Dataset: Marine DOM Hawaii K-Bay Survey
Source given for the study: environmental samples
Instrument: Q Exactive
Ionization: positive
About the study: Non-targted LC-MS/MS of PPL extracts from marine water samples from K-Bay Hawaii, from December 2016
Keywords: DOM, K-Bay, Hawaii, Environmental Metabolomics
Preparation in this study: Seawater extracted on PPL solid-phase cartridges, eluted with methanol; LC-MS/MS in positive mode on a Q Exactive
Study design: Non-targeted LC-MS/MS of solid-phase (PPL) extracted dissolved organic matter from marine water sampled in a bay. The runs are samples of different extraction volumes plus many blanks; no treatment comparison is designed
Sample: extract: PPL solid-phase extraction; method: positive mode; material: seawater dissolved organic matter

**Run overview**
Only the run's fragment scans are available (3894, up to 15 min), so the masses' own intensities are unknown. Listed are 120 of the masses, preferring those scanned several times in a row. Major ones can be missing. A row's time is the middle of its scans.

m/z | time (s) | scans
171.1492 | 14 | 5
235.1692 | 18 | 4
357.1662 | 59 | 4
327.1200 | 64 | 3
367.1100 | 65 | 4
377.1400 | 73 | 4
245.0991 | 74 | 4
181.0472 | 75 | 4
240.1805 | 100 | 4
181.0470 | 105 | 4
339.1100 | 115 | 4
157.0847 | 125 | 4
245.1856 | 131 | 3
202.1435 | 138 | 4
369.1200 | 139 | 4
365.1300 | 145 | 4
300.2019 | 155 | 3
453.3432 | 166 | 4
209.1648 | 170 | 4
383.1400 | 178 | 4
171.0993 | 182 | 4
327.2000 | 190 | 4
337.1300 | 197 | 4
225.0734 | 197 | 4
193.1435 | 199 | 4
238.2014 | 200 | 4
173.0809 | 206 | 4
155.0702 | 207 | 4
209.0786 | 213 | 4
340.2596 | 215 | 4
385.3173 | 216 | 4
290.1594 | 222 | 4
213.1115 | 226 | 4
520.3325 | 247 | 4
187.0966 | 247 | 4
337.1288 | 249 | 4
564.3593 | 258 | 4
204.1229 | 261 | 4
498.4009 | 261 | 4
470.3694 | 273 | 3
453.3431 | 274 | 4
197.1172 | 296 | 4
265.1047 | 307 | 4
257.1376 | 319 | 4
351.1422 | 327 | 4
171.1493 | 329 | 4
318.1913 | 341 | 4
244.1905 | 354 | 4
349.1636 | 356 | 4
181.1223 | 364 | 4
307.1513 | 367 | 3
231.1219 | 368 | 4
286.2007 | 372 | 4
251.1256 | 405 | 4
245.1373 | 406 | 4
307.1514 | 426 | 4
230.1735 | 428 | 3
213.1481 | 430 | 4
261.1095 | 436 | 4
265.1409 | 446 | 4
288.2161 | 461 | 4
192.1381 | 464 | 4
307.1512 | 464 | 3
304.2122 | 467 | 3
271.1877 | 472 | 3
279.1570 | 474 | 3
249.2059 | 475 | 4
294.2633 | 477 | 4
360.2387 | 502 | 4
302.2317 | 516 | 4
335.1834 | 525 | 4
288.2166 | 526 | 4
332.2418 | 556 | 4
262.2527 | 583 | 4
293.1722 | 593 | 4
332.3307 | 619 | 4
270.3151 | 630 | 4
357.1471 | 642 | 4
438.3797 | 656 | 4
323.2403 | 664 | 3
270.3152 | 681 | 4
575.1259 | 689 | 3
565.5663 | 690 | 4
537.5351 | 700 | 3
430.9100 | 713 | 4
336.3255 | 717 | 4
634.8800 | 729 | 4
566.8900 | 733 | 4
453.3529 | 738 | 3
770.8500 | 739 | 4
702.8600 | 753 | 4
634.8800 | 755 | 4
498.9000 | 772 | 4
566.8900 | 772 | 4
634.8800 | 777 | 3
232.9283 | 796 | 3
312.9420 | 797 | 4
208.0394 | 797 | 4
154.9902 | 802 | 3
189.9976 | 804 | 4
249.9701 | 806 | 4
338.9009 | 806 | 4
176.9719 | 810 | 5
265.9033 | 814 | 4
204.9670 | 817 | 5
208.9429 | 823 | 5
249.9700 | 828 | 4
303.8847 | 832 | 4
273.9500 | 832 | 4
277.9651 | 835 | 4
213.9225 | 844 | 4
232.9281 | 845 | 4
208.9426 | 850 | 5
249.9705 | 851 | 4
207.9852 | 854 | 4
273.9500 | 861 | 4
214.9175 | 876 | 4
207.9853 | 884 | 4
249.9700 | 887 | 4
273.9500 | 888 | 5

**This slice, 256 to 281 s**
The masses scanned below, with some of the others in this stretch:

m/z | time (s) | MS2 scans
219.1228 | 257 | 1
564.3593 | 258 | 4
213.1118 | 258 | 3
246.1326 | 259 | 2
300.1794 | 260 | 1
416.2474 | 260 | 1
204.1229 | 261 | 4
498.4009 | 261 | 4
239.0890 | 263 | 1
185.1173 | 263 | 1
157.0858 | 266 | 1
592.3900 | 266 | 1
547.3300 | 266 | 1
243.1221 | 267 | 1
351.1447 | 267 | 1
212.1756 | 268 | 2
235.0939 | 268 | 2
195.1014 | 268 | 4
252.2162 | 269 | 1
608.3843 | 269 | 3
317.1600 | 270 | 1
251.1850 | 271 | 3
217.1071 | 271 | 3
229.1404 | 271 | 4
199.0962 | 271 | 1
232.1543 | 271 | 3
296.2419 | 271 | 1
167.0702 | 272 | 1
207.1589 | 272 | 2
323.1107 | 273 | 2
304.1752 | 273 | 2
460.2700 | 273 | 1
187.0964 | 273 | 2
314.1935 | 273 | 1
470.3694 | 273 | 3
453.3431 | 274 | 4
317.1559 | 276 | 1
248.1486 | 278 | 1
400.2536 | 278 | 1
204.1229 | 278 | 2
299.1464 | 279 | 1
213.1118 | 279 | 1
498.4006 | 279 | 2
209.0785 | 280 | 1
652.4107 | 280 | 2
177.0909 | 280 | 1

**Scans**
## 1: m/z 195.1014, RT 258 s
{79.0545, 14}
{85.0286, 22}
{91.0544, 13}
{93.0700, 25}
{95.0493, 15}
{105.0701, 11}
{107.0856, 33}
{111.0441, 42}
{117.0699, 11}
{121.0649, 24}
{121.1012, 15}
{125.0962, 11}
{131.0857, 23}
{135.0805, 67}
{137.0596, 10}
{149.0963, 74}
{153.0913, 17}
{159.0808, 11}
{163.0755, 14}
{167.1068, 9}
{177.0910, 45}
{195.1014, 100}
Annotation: Composition C11H15O3+; not identified further. Estimated probability 0.99.
Fragment ions:
  195.1014: C11H15O3+ precursor
  177.0910: C11H13O2+ (loss of H2O)
  167.1068: C10H15O2+ (loss of CO)
  163.0755: C10H11O2+ (loss of CH4O)
  159.0808: C11H11O+ (loss of 2 H2O)
  153.0913: C9H13O2+ (loss of C2H2O)
  149.0963: C10H13O+ (loss of CH2O2)
  137.0596: C8H9O2+ (loss of C3H6O)
  135.0805: C9H11O+ (loss of C2H4O2)
  131.0857: C10H11+ (loss of CH2O2 + H2O)
  125.0962: C8H13O+ (loss of C3H2O2)
  121.1012: C9H13+ (loss of C2H2O3)
  121.0649: C8H9O+ (loss of C3H6O2)
  117.0699: C9H9+ (loss of C2H6O3)
  111.0441: C6H7O2+ (loss of C5H8O)
  107.0856: C8H11+ (loss of C3H4O3)
  105.0701: C8H9+ (loss of C3H6O3)
  95.0493: C6H7O+
  93.0700: C7H9+
  91.0544: C7H7+
  85.0286: C4H5O2+
  79.0545: C6H7+

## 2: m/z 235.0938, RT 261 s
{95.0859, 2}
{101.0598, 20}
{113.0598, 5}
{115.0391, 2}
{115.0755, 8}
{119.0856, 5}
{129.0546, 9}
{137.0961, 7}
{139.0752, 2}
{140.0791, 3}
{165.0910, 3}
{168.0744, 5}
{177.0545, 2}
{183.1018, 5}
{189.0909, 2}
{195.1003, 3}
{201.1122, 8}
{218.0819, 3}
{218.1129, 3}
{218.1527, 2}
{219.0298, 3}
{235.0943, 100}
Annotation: Likely formula C11H16O4 ([M+Na]+, ion C11H16NaO4+). This ion alone may not settle the call. Estimated probability 0.83.
Fragment ions:
  235.0943: C11H16NaO4+ precursor
  183.1018: C10H15O3+ (loss of CHNaO)
  165.0910: C10H13O2+ (loss of CH3NaO2)
  139.0752: C8H11O2+ (loss of C3H5NaO2)
  137.0961: C9H13O+ (loss of C2H3NaO3)
  129.0546: C6H9O3+
  119.0856: C9H11+
  115.0755: C6H11O2+
  115.0391: C5H7O3+
  113.0598: C6H9O2+
  101.0598: C5H9O2+
  95.0859: C7H11+

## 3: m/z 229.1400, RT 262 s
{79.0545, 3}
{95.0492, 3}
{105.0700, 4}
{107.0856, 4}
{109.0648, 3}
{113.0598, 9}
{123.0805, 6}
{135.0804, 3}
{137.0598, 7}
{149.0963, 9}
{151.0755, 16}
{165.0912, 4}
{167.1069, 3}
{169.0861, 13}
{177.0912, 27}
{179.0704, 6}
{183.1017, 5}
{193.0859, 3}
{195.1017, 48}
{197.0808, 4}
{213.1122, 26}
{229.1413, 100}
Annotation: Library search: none. Formula: undetermined.

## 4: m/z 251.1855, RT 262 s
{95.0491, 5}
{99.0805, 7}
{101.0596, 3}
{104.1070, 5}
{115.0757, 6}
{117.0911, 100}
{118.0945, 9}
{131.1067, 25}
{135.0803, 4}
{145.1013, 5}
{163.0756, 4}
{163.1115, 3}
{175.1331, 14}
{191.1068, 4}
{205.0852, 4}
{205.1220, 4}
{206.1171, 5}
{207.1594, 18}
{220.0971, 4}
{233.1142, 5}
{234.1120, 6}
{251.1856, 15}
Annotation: Likely formula C12H26O5 ([M+H]+, ion C12H27O5+). Estimated probability 0.95. Class: Organooxygen compounds.
Fragment ions:
  251.1856: C12H27O5+ precursor
  207.1594: C10H23O4+ (loss of C2H4O)
  175.1331: C9H19O3+ (loss of C3H8O2)
  131.1067: C7H15O2+
  117.0911: C6H13O2+
  115.0757: C6H11O2+
  99.0805: C6H11O+
  95.0491: C6H7O+

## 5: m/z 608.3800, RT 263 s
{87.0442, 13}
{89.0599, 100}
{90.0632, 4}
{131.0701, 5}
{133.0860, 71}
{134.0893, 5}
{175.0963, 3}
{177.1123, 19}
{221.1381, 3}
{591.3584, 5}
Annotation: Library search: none. Formula candidates: C33H54NO9+ 0.62. Top candidate: [M+NH4]+ of C33H50O9. Assuming C33H54NO9+: assigned product ions: 131.0701 C6H11O3+, 87.0442 C4H7O2+.

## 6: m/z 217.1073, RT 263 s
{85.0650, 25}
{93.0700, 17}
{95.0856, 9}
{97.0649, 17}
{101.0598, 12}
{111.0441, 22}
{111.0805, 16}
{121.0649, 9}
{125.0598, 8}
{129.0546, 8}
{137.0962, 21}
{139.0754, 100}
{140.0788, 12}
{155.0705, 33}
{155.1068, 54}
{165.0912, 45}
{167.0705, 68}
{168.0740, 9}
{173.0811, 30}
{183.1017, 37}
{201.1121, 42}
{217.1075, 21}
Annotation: Best ion formula, uncertain: C10H17O5+. Estimated probability 0.56.
Fragment ions:
  217.1075: C10H17O5+ precursor
  173.0811: C8H13O4+ (loss of C2H4O)
  167.0705: C9H11O3+
  155.1068: C9H15O2+ (loss of CH2O3)
  155.0705: C8H11O3+ (loss of C2H6O2)
  139.0754: C8H11O2+ (loss of C2H6O3)
  137.0962: C9H13O+ (loss of CH4O4)
  129.0546: C6H9O3+ (loss of C4H8O2)
  125.0598: C7H9O2+ (loss of C3H8O3)
  121.0649: C8H9O+
  111.0805: C7H11O+
  111.0441: C6H7O2+
  101.0598: C5H9O2+
  97.0649: C6H9O+
  95.0856: C7H11+
  93.0700: C7H9+
  85.0650: C5H9O+

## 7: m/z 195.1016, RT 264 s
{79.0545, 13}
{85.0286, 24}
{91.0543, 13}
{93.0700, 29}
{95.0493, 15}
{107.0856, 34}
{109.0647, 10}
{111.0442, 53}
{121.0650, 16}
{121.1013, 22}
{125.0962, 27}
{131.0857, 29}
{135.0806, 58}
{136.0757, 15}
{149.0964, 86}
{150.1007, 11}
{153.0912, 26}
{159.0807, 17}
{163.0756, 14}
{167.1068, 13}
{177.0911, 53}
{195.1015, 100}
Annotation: Composition C11H15O3+; not identified further. Estimated probability 0.99.
Fragment ions:
  195.1015: C11H15O3+ precursor
  177.0911: C11H13O2+ (loss of H2O)
  167.1068: C10H15O2+ (loss of CO)
  163.0756: C10H11O2+ (loss of CH4O)
  159.0807: C11H11O+ (loss of 2 H2O)
  153.0912: C9H13O2+ (loss of C2H2O)
  149.0964: C10H13O+ (loss of CH2O2)
  135.0806: C9H11O+ (loss of C2H4O2)
  131.0857: C10H11+ (loss of CH2O2 + H2O)
  125.0962: C8H13O+ (loss of C3H2O2)
  121.1013: C9H13+ (loss of C2H2O3)
  121.0650: C8H9O+ (loss of C3H6O2)
  111.0442: C6H7O2+ (loss of C5H8O)
  109.0647: C7H9O+ (loss of C4H6O2)
  107.0856: C8H11+ (loss of C3H4O3)
  95.0493: C6H7O+
  93.0700: C7H9+
  91.0543: C7H7+
  85.0286: C4H5O2+
  79.0545: C6H7+

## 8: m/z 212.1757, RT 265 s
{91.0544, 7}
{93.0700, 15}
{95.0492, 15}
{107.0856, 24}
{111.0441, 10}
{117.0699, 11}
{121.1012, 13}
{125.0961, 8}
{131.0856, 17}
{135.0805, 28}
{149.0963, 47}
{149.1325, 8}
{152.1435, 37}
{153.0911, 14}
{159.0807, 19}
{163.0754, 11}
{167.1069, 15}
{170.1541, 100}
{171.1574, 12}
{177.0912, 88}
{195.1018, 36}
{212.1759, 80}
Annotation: Best ion formula, uncertain: C11H22N3O+. This scan alone may not settle the call.

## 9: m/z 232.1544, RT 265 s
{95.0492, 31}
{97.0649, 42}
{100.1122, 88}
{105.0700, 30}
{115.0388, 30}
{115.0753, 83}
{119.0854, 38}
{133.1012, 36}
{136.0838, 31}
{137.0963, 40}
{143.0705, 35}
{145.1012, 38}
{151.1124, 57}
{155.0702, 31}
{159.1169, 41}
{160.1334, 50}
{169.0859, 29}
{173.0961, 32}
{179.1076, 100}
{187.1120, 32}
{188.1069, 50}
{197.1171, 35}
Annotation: Best ion formula, uncertain: C11H22NO4+. Estimated probability 0.81.
Fragment ions:
  197.1171: C11H17O3+ (loss of H2O + NH3)
  179.1076: C11H15O2+ (loss of 2 H2O + NH3)
  169.0859: C9H13O3+
  160.1334: C8H18NO2+ (loss of C3H4O2)
  155.0702: C8H11O3+
  151.1124: C10H15O+
  143.0705: C7H11O3+ (loss of C4H11NO)
  137.0963: C9H13O+
  133.1012: C10H13+
  119.0854: C9H11+
  115.0753: C6H11O2+
  115.0388: C5H7O3+
  105.0700: C8H9+
  100.1122: C6H14N+
  97.0649: C6H9O+
  95.0492: C6H7O+

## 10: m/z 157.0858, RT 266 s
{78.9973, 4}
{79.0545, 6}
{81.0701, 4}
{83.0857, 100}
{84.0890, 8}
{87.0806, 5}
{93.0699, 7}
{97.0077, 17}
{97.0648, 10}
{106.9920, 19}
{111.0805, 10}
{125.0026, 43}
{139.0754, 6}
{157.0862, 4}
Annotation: Likely formula C8H12O3 ([M+H]+, ion C8H13O3+). Estimated probability 0.87.
Fragment ions:
  157.0862: C8H13O3+ precursor
  139.0754: C8H11O2+ (loss of H2O)
  111.0805: C7H11O+ (loss of CH2O2)
  97.0648: C6H9O+ (loss of C2H4O2)
  93.0699: C7H9+ (loss of CH2O2 + H2O)
  87.0806: C5H11O+ (loss of C3H2O2)
  83.0857: C6H11+ (loss of C2H2O3)
  79.0545: C6H7+ (loss of C2H6O3)

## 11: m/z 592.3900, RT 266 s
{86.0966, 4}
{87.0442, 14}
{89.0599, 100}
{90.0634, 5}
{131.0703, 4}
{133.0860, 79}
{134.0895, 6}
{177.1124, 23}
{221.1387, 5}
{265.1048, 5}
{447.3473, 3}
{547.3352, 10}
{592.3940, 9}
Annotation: Likely formula C26H54O13 ([M+NH4]+, ion C26H58NO13+). Estimated probability 0.77. Class: Organooxygen compounds.
Fragment ions:
  592.3940: C26H58NO13+ precursor
  547.3352: C24H51O13+ (loss of C2H7N)
  221.1387: C10H21O5+
  177.1124: C8H17O4+
  133.0860: C6H13O3+
  131.0703: C6H11O3+
  89.0599: C4H9O2+
  87.0442: C4H7O2+
Possible structures for C26H54O13 [M+NH4]+ (probability):
  CCOCCOCCOCCOCCOCCOCCOCCOCCOCCOCCOCCOCCO (0.43)
  OCCOCCOCCOCCOCCOCCCCOCCOCCOCCOCCOCCOCCO (0.05)
  not listed (0.52)

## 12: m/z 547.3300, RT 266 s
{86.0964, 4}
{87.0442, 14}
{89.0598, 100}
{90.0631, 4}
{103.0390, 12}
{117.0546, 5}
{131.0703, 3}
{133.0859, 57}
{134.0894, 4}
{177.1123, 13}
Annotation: Likely dodecaethylene glycol, OCCOCCOCCOCCOCCOCCOCCOCCOCCOCCOCCOCCO (C24H50O13, [M+H]+). Estimated probability 0.82. Class: Organooxygen compounds.
Fragment ions:
  177.1123: C8H17O4+ from *CCOCCOCCOCCO
  133.0859: C6H13O3+ from *CCOCCOCCO
  117.0546: C5H9O3+
  103.0390: C4H7O3+
  89.0598: C4H9O2+ from *CCOCCO
  87.0442: C4H7O2+
Possible structures for C24H50O13 [M+H]+ (probability):
  dodecaethylene glycol, OCCOCCOCCOCCOCCOCCOCCOCCOCCOCCOCCOCCO (0.82)
  not listed (0.18)

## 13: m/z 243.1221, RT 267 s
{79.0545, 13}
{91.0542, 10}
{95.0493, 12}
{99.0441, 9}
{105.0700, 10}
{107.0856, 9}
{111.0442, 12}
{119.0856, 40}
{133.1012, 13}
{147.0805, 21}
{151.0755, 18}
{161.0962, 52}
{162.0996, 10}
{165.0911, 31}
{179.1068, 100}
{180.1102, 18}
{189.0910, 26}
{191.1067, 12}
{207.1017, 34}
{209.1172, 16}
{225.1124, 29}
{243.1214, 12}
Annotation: Likely formula C12H18O5 ([M+H]+, ion C12H19O5+). Estimated probability 0.85.
Fragment ions:
  243.1214: C12H19O5+ precursor
  225.1124: C12H17O4+ (loss of H2O)
  207.1017: C12H15O3+ (loss of 2 H2O)
  189.0910: C12H13O2+ (loss of 3 H2O)
  179.1068: C11H15O2+ (loss of CH2O2 + H2O)
  165.0911: C10H13O2+ (loss of C2H6O3)
  161.0962: C11H13O+
  151.0755: C9H11O2+ (loss of C3H8O3)
  147.0805: C10H11O+
  133.1012: C10H13+
  119.0856: C9H11+
  111.0442: C6H7O2+
  107.0856: C8H11+
  105.0700: C8H9+
  99.0441: C5H7O2+
  95.0493: C6H7O+
  91.0542: C7H7+
  79.0545: C6H7+

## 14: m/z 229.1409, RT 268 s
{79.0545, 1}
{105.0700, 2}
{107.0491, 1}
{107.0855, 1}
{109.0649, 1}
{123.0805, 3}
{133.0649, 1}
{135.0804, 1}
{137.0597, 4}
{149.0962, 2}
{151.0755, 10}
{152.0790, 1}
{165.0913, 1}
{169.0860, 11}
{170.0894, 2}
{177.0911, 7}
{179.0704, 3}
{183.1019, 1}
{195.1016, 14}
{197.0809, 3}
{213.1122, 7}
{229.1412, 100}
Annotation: Composition C10H22NaO4+; not identified further. This ion alone may not settle the call.

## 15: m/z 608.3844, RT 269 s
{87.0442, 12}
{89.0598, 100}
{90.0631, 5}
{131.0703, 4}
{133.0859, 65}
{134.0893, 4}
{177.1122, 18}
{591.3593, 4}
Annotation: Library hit: HO-PEG13-OH; C26H54O14; [M+NH4]+; OCCOCCOCCOCCOCCOCCOCCOCCOCCOCCOCCOCCOCCO.
Fragment ions:
  177.1122: C8H17O4+ from *CCOCCOCCOCCO
  133.0859: C6H13O3+ from *CCOCCOCCO
  89.0598: C4H9O2+ from *CCOCCO
  87.0442: C4H7O2+

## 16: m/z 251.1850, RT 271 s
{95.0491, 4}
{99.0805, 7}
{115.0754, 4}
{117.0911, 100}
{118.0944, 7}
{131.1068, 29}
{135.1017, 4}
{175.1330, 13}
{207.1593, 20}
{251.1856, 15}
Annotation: Likely formula C12H26O5 ([M+H]+, ion C12H27O5+). Estimated probability 0.94. Class: Organooxygen compounds.
Fragment ions:
  251.1856: C12H27O5+ precursor
  207.1593: C10H23O4+ (loss of C2H4O)
  175.1330: C9H19O3+ (loss of C3H8O2)
  131.1068: C7H15O2+
  117.0911: C6H13O2+
  115.0754: C6H11O2+
  99.0805: C6H11O+
Possible structures for C12H26O5 [M+H]+ (probability):
  CC(O)COCC(C)OC(C)COCC(C)O (0.29)
  Tetrapropylene glycol, CC(O)COC(C)COC(C)COC(C)CO (0.18)
  CC(O)COC(C)COCC(C)OCC(C)O (0.17)
  1-[2-[2-(2-hydroxypropoxy)propoxy]propoxy]propan-2-ol, CC(O)COCC(C)OCC(C)OCC(C)O (0.09)
  3-[3-[3-(3-hydroxypropoxy)propoxy]propoxy]propan-1-ol, OCCCOCCCOCCCOCCCO (0.09)
  not listed (0.18)

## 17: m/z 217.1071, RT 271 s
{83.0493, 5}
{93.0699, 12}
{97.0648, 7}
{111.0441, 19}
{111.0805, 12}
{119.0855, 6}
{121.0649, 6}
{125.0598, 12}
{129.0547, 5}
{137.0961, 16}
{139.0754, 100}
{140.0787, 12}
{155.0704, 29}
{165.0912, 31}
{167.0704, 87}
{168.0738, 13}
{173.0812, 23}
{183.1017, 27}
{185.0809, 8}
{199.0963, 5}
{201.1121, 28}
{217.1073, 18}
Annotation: Composition C10H17O5+; not identified further. Estimated probability 0.95.
Fragment ions:
  217.1073: C10H17O5+ precursor
  199.0963: C10H15O4+ (loss of H2O)
  185.0809: C9H13O4+ (loss of CH4O)
  173.0812: C8H13O4+ (loss of C2H4O)
  167.0704: C9H11O3+
  155.0704: C8H11O3+ (loss of C2H6O2)
  139.0754: C8H11O2+ (loss of C2H6O3)
  137.0961: C9H13O+ (loss of CH4O4)
  129.0547: C6H9O3+ (loss of C4H8O2)
  125.0598: C7H9O2+ (loss of C3H8O3)
  121.0649: C8H9O+
  119.0855: C9H11+
  111.0805: C7H11O+
  111.0441: C6H7O2+
  97.0648: C6H9O+
  93.0699: C7H9+
  83.0493: C5H7O+

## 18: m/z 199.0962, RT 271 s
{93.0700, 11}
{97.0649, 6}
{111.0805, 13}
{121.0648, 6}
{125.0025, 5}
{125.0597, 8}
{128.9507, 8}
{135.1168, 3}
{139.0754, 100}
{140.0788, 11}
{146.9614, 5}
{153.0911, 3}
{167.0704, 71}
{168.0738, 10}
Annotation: Composition C10H15O4+; not identified further. Estimated probability 1.00.
Fragment ions:
  167.0704: C9H11O3+ (loss of CH4O)
  139.0754: C8H11O2+ (loss of C2H4O2)
  125.0597: C7H9O2+ (loss of C3H6O2)
  121.0648: C8H9O+ (loss of C2H6O3)
  111.0805: C7H11O+ (loss of C3H4O3)
  97.0649: C6H9O+
  93.0700: C7H9+

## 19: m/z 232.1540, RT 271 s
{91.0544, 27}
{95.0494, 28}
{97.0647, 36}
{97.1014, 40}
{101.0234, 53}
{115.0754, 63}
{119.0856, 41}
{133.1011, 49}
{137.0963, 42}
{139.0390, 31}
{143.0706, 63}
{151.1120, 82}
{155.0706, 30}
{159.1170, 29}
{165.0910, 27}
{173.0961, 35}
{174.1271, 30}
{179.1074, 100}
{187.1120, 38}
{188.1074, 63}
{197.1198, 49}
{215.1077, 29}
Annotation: Best ion formula, uncertain: C11H22NO4+. Estimated probability 0.85.
Fragment ions:
  179.1074: C11H15O2+ (loss of 2 H2O + NH3)
  165.0910: C10H13O2+
  155.0706: C8H11O3+
  151.1120: C10H15O+
  143.0706: C7H11O3+ (loss of C4H11NO)
  137.0963: C9H13O+
  133.1011: C10H13+
  119.0856: C9H11+
  115.0754: C6H11O2+
  101.0234: C4H5O3+
  97.1014: C7H13+
  97.0647: C6H9O+
  95.0494: C6H7O+
  91.0544: C7H7+

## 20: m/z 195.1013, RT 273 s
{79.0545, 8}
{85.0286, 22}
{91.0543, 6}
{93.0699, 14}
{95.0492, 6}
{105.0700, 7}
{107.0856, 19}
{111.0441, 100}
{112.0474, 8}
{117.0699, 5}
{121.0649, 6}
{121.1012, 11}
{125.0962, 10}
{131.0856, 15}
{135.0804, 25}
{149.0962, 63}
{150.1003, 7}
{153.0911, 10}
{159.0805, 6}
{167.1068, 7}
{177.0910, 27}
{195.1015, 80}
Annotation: Composition C11H15O3+; not identified further. Estimated probability 0.99.
Fragment ions:
  195.1015: C11H15O3+ precursor
  177.0910: C11H13O2+ (loss of H2O)
  167.1068: C10H15O2+ (loss of CO)
  159.0805: C11H11O+ (loss of 2 H2O)
  153.0911: C9H13O2+ (loss of C2H2O)
  149.0962: C10H13O+ (loss of CH2O2)
  135.0804: C9H11O+ (loss of C2H4O2)
  131.0856: C10H11+ (loss of CH2O2 + H2O)
  125.0962: C8H13O+ (loss of C3H2O2)
  121.1012: C9H13+ (loss of C2H2O3)
  121.0649: C8H9O+ (loss of C3H6O2)
  117.0699: C9H9+ (loss of C2H6O3)
  111.0441: C6H7O2+ (loss of C5H8O)
  107.0856: C8H11+ (loss of C3H4O3)
  105.0700: C8H9+ (loss of C3H6O3)
  95.0492: C6H7O+
  93.0699: C7H9+
  91.0543: C7H7+
  85.0286: C4H5O2+
  79.0545: C6H7+

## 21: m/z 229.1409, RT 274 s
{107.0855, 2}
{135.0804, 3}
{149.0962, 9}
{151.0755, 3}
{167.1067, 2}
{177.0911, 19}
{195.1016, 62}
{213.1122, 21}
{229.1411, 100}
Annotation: Composition C10H22NaO4+; not identified further. This ion alone may not settle the call. Some main peaks are unassigned, so the spectrum may be mixed.

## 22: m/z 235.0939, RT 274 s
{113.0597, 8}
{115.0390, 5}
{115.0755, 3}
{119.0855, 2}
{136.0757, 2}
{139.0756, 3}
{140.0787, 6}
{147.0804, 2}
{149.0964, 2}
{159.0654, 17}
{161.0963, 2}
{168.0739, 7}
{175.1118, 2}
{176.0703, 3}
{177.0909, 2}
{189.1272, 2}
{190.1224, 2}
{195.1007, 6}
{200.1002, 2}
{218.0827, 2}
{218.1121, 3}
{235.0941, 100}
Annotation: Best ion formula, uncertain: C11H16NaO4+. Estimated probability 0.57.
Fragment ions:
  235.0941: C11H16NaO4+ precursor
  195.1007: C11H15O3+ (loss of HNaO)
  177.0909: C11H13O2+
  161.0963: C11H13O+
  159.0654: C7H11O4+ (loss of C4H5Na)
  149.0964: C10H13O+ (loss of CH3NaO3)
  147.0804: C10H11O+
  139.0756: C8H11O2+ (loss of C3H5NaO2)
  119.0855: C9H11+
  115.0755: C6H11O2+
  115.0390: C5H7O3+
  113.0597: C6H9O2+

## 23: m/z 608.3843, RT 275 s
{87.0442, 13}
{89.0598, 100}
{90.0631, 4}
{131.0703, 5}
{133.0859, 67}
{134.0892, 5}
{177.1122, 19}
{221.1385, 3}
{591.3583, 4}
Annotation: HO-PEG13-OH, C26H54O14, [M+NH4]+, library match (level 2). SMILES OCCOCCOCCOCCOCCOCCOCCOCCOCCOCCOCCOCCOCCO.
Fragment ions:
  221.1385: C10H21O5+ from *CCOCCOCCOCCOCCO
  177.1122: C8H17O4+ from *CCOCCOCCOCCO
  133.0859: C6H13O3+ from *CCOCCOCCO
  89.0598: C4H9O2+ from *CCOCCO
  87.0442: C4H7O2+

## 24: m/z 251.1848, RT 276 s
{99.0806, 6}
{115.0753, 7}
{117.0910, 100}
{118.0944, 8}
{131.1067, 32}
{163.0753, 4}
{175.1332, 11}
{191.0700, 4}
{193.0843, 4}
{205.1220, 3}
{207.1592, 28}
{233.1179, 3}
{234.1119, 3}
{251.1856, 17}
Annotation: Likely formula C12H26O5 ([M+H]+, ion C12H27O5+). Estimated probability 0.94. Class: Organooxygen compounds.
Fragment ions:
  251.1856: C12H27O5+ precursor
  207.1592: C10H23O4+ (loss of C2H4O)
  175.1332: C9H19O3+ (loss of C3H8O2)
  131.1067: C7H15O2+
  117.0910: C6H13O2+
  115.0753: C6H11O2+
  99.0806: C6H11O+
Possible structures for C12H26O5 [M+H]+ (probability):
  Tetrapropylene glycol, CC(O)COC(C)COC(C)COC(C)CO (0.16)
  3-[3-[3-(3-hydroxypropoxy)propoxy]propoxy]propan-1-ol, OCCCOCCCOCCCOCCCO (0.07)
  CC(O)COC(C)COCC(C)OCC(C)O (0.06)
  CC(O)COCC(C)OC(C)COCC(C)O (0.04)
  not listed (0.67)

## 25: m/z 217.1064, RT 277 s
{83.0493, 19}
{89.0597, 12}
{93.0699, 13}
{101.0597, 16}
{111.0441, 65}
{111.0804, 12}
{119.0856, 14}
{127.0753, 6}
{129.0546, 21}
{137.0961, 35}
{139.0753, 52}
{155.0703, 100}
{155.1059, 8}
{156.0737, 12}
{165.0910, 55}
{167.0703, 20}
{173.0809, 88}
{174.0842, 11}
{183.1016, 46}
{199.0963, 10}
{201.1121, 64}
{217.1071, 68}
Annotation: Best ion formula, uncertain: C10H17O5+. Estimated probability 0.66. Class: Carboxylic acids and derivatives.
Fragment ions:
  217.1071: C10H17O5+ precursor
  199.0963: C10H15O4+ (loss of H2O)
  173.0809: C8H13O4+ (loss of C2H4O)
  167.0703: C9H11O3+
  155.1059: C9H15O2+ (loss of CH2O3)
  155.0703: C8H11O3+ (loss of C2H6O2)
  139.0753: C8H11O2+ (loss of C2H6O3)
  137.0961: C9H13O+ (loss of CH4O4)
  129.0546: C6H9O3+ (loss of C4H8O2)
  127.0753: C7H11O2+ (loss of C3H6O3)
  119.0856: C9H11+
  111.0804: C7H11O+
  111.0441: C6H7O2+
  101.0597: C5H9O2+
  93.0699: C7H9+
  89.0597: C4H9O2+
  83.0493: C5H7O+

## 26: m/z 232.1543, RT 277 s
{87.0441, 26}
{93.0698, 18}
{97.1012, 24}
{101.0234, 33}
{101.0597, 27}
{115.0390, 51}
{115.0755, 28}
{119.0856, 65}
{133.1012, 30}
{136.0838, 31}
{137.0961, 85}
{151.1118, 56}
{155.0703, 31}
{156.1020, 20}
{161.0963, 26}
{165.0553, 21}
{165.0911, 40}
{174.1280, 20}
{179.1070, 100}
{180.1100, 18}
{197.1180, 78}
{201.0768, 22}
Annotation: Best ion formula, uncertain: C11H22NO4+. Estimated probability 0.87.
Fragment ions:
  197.1180: C11H17O3+ (loss of H2O + NH3)
  179.1070: C11H15O2+ (loss of 2 H2O + NH3)
  165.0911: C10H13O2+
  161.0963: C11H13O+
  156.1020: C8H14NO2+ (loss of C3H8O2)
  155.0703: C8H11O3+
  151.1118: C10H15O+
  137.0961: C9H13O+
  133.1012: C10H13+
  119.0856: C9H11+
  115.0755: C6H11O2+
  115.0390: C5H7O3+
  101.0597: C5H9O2+
  101.0234: C4H5O3+
  97.1012: C7H13+
  93.0698: C7H9+
  87.0441: C4H7O2+

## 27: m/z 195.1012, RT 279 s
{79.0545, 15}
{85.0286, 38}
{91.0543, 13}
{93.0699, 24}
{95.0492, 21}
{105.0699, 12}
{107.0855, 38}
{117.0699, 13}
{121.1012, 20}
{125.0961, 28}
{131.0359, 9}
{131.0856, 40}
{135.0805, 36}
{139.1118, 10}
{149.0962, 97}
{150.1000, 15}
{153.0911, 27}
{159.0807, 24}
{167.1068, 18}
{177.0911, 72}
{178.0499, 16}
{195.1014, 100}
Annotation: Composition C11H15O3+; not identified further. Estimated probability 1.00.
Fragment ions:
  195.1014: C11H15O3+ precursor
  177.0911: C11H13O2+ (loss of H2O)
  167.1068: C10H15O2+ (loss of CO)
  159.0807: C11H11O+ (loss of 2 H2O)
  153.0911: C9H13O2+ (loss of C2H2O)
  149.0962: C10H13O+ (loss of CH2O2)
  139.1118: C9H15O+ (loss of C2O2)
  135.0805: C9H11O+ (loss of C2H4O2)
  131.0856: C10H11+ (loss of CH2O2 + H2O)
  125.0961: C8H13O+ (loss of C3H2O2)
  121.1012: C9H13+ (loss of C2H2O3)
  117.0699: C9H9+ (loss of C2H6O3)
  107.0855: C8H11+ (loss of C3H4O3)
  105.0699: C8H9+ (loss of C3H6O3)
  95.0492: C6H7O+
  93.0699: C7H9+
  91.0543: C7H7+
  85.0286: C4H5O2+
  79.0545: C6H7+

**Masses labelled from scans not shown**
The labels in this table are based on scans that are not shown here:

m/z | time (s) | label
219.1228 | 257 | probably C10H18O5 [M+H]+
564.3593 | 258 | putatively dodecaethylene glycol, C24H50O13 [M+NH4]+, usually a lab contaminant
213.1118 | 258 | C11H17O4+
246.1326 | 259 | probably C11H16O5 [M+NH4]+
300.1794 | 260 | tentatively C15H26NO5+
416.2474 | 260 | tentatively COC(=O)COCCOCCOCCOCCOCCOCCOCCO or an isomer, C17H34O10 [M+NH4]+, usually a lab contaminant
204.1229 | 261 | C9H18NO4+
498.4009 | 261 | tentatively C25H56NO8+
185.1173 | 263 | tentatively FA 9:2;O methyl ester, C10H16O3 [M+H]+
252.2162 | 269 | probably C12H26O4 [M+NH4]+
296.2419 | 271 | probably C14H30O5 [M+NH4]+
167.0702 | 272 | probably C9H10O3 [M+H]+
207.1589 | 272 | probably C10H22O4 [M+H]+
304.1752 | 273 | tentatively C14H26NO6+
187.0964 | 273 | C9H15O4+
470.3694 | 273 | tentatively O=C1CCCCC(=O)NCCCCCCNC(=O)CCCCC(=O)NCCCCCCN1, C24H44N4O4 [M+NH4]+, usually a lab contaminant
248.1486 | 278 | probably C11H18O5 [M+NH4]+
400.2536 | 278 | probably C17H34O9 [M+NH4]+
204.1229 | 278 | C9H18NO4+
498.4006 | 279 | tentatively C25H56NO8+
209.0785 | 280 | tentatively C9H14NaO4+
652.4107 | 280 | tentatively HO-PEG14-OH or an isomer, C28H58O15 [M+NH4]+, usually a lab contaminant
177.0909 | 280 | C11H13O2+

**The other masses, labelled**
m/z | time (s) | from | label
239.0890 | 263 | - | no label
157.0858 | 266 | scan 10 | probably C8H12O3 [M+H]+
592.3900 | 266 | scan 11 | probably C26H54O13 [M+NH4]+
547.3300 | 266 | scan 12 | likely dodecaethylene glycol, C24H50O13 [M+H]+, usually a lab contaminant
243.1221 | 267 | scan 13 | probably C12H18O5 [M+H]+
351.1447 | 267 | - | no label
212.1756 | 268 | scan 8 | tentatively C11H22N3O+
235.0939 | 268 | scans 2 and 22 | probably C11H16O4 [M+Na]+
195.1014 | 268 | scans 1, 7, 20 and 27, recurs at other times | C11H15O3+ (perhaps background, or a peak's tail)
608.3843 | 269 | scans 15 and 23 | putatively HO-PEG13-OH, C26H54O14 [M+NH4]+, usually a lab contaminant
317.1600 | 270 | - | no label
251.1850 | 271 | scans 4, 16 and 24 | probably C12H26O5 [M+H]+
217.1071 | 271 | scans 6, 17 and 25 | tentatively C10H17O5+
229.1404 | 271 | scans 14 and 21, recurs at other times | probably C10H22NaO4+ (perhaps background, or a peak's tail)
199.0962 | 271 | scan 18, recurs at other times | C10H15O4+ (perhaps background, or a peak's tail)
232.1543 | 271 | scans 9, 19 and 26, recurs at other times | tentatively C11H22NO4+ (perhaps background, or a peak's tail)
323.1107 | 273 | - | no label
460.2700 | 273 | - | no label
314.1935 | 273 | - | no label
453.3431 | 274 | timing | probably [M+H]+ of the molecule that gives 470.3694 (tentatively O=C1CCCCC(=O)NCCCCCCNC(=O)CCCCC(=O)NCCCCCCN1), usually a lab contaminant
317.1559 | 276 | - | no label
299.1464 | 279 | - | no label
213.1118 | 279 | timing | probably [M+H-H2O]+ of the molecule that gives 248.1486 (C11H18O5)

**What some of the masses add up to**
- At 273 s, 2 masses probably come from one molecule, tentatively O=C1CCCCC(=O)NCCCCCCNC(=O)CCCCC(=O)NCCCCCCN1 (C24H44N4O4), usually a lab contaminant: 470.3694 [M+NH4]+ and 453.3431 [M+H]+.
- At 278 s, 2 masses probably come from one molecule, C11H18O5: 248.1486 [M+NH4]+ and 213.1118 [M+H-H2O]+.